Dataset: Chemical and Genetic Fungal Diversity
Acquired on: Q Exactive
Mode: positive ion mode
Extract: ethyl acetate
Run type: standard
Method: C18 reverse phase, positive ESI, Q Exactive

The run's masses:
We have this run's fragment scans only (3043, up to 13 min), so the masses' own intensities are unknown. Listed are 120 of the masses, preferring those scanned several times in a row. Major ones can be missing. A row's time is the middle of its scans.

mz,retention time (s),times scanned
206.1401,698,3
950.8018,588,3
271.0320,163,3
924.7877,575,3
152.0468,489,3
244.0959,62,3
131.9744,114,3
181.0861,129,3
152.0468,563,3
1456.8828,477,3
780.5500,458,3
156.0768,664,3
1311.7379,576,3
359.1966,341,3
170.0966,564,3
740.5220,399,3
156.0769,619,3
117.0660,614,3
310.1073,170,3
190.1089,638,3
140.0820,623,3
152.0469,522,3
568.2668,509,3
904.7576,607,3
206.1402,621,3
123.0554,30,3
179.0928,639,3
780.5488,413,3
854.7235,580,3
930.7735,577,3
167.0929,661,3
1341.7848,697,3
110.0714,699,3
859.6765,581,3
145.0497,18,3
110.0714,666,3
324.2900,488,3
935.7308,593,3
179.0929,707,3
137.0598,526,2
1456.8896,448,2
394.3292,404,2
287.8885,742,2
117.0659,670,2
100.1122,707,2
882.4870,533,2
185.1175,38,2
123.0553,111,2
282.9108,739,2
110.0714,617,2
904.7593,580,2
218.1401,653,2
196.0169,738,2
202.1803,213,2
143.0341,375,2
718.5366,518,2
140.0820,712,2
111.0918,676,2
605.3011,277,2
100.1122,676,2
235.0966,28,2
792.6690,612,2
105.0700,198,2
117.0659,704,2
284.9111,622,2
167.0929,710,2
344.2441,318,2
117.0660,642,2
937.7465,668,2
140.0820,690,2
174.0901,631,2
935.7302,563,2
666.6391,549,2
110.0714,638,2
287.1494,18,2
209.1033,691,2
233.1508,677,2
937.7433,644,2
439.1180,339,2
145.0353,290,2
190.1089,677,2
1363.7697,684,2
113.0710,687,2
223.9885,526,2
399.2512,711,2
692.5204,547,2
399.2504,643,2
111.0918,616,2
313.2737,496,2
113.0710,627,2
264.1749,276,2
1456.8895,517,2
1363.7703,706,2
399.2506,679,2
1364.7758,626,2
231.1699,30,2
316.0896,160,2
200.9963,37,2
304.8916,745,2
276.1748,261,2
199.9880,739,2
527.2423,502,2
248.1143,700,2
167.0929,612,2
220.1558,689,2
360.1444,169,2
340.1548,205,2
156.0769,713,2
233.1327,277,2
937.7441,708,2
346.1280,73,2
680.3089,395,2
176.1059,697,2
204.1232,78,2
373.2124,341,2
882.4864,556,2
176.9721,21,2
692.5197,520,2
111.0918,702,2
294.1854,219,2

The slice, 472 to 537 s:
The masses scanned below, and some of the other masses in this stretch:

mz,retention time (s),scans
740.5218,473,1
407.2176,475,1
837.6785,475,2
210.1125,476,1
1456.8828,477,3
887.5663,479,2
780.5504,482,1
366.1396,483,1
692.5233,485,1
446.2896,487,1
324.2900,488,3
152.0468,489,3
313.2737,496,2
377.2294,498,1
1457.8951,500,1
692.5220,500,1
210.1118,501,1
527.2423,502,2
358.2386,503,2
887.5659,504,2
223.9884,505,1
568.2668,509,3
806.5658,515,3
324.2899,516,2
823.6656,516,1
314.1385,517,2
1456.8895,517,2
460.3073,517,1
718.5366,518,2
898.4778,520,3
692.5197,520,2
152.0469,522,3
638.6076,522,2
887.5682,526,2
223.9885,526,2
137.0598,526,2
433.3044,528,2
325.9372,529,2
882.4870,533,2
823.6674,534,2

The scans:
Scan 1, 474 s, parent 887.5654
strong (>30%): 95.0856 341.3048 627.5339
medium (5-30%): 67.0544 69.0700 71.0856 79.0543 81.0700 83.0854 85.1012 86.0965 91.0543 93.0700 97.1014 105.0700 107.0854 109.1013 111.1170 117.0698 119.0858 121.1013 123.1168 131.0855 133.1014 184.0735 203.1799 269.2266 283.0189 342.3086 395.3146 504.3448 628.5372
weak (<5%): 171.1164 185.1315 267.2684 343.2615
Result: Assigned product ions: 627.5339 C41H71O4+, 341.3048 C21H41O3+, 95.0856 C7H11+, 81.0700 C6H9+. A weak lead: PI 38:4, C47H83O13P, [M+H]+.

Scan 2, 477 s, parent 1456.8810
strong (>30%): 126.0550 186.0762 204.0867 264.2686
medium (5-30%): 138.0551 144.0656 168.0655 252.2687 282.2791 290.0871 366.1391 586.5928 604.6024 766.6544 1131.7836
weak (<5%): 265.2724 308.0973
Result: Low-mass fragments fit 168.0655 C8H10NO3+, 144.0656 C6H10NO3+, 138.0551 C7H8NO2+, 126.0550 C6H8NO2+. No formula scored well. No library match.

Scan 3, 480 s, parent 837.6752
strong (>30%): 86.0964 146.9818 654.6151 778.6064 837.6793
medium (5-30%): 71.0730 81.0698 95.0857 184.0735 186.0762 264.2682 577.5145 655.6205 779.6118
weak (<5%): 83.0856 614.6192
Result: Low-mass fragments fit 95.0857 C7H11+, 86.0964 C5H12N+, 81.0698 C6H9+. No formula scored well. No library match.

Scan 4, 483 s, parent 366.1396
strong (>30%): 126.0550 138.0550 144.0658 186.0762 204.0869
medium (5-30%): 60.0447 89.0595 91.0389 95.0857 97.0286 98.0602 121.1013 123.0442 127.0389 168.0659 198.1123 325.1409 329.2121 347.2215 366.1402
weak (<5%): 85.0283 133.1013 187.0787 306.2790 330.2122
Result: Peaks explained: 204.0869 C8H14NO5+, 186.0762 C8H12NO4+, 144.0658 C6H10NO3+. Composition C14H24NO10+; not identified further. Class: Organooxygen compounds.

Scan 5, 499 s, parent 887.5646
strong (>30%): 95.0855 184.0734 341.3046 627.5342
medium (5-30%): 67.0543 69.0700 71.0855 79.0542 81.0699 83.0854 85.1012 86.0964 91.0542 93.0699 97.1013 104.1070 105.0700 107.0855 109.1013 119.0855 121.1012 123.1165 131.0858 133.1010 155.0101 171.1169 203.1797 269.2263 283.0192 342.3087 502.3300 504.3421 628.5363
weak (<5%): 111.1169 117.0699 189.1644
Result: Low-mass fragments fit 95.0855 C7H11+, 91.0542 C7H7+, 81.0699 C6H9+, 71.0855 C5H11+, 67.0543 C5H7+. No formula scored well. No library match.

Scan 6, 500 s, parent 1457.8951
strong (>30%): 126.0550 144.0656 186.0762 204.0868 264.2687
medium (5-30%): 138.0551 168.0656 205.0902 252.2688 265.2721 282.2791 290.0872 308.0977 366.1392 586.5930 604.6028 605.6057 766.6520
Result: Likely formula C71H129N3O27 ([M+H]+, ion C71H130N3O27+). What was isolated is the M+1 isotope of that ion.

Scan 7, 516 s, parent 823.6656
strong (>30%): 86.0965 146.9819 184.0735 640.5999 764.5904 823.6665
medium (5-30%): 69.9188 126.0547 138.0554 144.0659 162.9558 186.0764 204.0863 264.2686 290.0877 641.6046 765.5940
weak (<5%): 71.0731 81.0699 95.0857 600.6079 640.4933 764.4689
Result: Assigned product ions: 640.5999 C41H79NNaO2+, 264.2686 C18H34N+, 146.9819 C2H5NaO4P+, 138.0554 C7H8NO2+, 126.0547 C6H8NO2+, 86.0965 C5H12N+. [M+Na]+ of SM 41:1;O2, C46H93N2O6P.

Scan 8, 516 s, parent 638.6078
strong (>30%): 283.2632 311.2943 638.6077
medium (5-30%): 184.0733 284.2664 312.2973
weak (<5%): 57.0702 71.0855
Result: Assigned product ions: 311.2943 C20H39O2+, 283.2632 C18H35O2+, 57.0702 C4H9+. Composition C40H80NO4+; not identified further.

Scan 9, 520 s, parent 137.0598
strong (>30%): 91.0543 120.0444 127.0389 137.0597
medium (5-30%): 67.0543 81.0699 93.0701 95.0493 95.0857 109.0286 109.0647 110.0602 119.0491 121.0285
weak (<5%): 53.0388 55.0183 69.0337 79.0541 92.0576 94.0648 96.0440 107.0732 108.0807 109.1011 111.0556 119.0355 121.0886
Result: Losses from the precursor: CO to 109.0647, C2H4 to 109.0286, C2H2O to 95.0493, CH2O2 to 91.0543. Fragments: 109.0647 C7H9O+, 109.0286 C6H5O2+, 91.0543 C7H7+, 81.0699 C6H9+. Composition C8H9O2+; not identified further.
Candidates for C8H10O3 [M+H-H2O]+, with the chance of each: Hydroxytyrosol, OCCc1ccc(O)c(O)c1, p=11% | something else, p=89%

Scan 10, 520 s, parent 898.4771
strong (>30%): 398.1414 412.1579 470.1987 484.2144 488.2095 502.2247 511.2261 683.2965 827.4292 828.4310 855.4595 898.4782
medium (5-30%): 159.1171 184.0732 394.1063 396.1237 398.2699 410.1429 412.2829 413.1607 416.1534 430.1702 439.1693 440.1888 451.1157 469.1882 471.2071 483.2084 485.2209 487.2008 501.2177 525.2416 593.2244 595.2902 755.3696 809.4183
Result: Low-mass fragments fit 159.1171 C12H15+. No formula scored well. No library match.

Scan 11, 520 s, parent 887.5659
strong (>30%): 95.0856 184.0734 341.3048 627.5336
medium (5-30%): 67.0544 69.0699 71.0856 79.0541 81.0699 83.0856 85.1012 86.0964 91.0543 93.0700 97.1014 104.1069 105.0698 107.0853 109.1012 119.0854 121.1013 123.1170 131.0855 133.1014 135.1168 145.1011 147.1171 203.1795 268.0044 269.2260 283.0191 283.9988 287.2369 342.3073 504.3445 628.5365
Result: Low-mass fragments fit 119.0854 C9H11+, 95.0856 C7H11+, 86.0964 C5H12N+, 81.0699 C6H9+, 71.0856 C5H11+. No formula scored well. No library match.

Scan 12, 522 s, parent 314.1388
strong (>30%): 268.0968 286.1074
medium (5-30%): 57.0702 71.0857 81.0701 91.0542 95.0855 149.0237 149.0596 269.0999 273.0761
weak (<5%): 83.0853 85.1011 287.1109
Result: Losses from the precursor: C2H4 to 286.1074, C2H6O to 268.0968. Peaks explained: 286.1074 C16H16NO4+, 268.0968 C16H14NO3+, 149.0596 C9H9O2+, 91.0542 C7H7+, 71.0857 C5H11+, 57.0702 C4H9+. Likely Coumarin 314, CCOC(=O)c1cc2cc3c4c(c2oc1=O)CCCN4CCC3 or a close isomer (C18H19NO4, [M+H]+). Class: Coumarins and derivatives.
Candidates for C18H19NO4 [M+H]+, with the chance of each: Coumarin 314, CCOC(=O)c1cc2cc3c4c(c2oc1=O)CCCN4CCC3, p=46% | something else, p=54%

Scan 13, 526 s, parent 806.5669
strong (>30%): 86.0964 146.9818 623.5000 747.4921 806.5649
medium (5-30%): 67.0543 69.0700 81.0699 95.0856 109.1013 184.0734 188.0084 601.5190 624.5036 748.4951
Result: Losses from the precursor: C3H9N to 747.4921. Fragment formulas: 747.4921 C41H73NaO8P+, 146.9818 C2H5NaO4P+, 95.0856 C7H11+, 86.0964 C5H12N+, 81.0699 C6H9+, 67.0543 C5H7+. Likely formula C44H82NO8P ([M+Na]+, ion C44H82NNaO8P+). Class: Glycerophospholipids.

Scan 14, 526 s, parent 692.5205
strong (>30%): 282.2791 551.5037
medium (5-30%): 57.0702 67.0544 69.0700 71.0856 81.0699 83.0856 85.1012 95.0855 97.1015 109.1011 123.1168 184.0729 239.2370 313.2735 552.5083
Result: Fragments: 551.5037 C35H67O4+, 282.2791 C18H36NO+. Composition C37H75NO8P+; not identified further. Class: Glycerophospholipids.

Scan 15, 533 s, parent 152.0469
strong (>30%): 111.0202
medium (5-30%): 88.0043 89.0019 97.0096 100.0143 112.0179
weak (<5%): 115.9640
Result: Best ion formula, uncertain: C6H11KNO+. This ion alone may not settle the call.

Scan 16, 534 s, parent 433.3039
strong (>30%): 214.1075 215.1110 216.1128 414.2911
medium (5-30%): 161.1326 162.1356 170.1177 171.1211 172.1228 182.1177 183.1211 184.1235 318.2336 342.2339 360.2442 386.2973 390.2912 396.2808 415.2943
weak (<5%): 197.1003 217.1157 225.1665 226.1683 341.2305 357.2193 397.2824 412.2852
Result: Low-mass fragments fit 170.1177 C9H16NO2+, 161.1326 C12H17+. No formula scored well. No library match.

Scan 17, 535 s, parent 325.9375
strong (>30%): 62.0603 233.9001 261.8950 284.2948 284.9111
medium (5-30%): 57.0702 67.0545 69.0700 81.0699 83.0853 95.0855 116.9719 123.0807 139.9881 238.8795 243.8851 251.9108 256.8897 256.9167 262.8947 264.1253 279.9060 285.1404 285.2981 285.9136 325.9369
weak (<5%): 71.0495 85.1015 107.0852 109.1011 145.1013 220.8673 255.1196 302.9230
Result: Likely inorganic or metal-containing ion.

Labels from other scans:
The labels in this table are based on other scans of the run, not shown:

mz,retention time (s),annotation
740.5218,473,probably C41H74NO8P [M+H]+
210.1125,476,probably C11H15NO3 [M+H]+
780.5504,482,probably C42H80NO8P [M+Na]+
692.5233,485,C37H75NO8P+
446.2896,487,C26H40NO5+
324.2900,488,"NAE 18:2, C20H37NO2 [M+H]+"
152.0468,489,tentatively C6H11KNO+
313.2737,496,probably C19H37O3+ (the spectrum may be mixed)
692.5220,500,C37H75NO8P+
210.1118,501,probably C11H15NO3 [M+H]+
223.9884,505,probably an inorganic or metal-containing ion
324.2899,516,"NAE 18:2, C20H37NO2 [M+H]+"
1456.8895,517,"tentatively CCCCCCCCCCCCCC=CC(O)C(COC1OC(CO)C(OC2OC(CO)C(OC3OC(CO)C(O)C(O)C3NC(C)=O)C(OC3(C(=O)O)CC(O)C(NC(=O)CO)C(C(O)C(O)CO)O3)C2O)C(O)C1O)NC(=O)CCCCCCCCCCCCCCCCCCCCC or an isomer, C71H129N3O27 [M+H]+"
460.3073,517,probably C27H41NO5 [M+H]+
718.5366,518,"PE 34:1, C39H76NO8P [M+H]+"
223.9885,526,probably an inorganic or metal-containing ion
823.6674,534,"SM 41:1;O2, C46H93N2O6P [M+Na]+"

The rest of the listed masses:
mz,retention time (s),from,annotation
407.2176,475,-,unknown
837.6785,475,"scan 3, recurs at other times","unknown (perhaps background, or a peak's tail)"
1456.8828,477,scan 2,unknown
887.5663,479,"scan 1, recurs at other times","tentatively PI 38:4, C47H83O13P [M+H]+ (perhaps background, or a peak's tail)"
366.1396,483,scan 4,C14H24NO10+
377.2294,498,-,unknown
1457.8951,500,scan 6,perhaps an isotope peak of C71H130N3O27+
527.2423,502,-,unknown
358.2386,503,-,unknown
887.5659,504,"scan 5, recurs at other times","unknown (perhaps background, or a peak's tail)"
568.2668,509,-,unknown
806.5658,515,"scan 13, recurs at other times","probably C44H82NO8P [M+Na]+ (perhaps background, or a peak's tail)"
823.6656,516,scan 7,"SM 41:1;O2, C46H93N2O6P [M+Na]+"
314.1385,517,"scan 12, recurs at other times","likely Coumarin 314 or an isomer, C18H19NO4 [M+H]+, usually a lab contaminant (perhaps background, or a peak's tail)"
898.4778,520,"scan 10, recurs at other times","unknown (perhaps background, or a peak's tail)"
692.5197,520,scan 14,C37H75NO8P+
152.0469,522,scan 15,tentatively C6H11KNO+
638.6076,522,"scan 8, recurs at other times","C40H80NO4+ (perhaps background, or a peak's tail)"
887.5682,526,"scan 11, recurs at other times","unknown (perhaps background, or a peak's tail)"
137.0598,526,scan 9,C8H9O2+
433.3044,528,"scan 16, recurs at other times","unknown (perhaps background, or a peak's tail)"
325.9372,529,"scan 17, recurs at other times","probably an inorganic or metal-containing ion (perhaps background, or a peak's tail)"
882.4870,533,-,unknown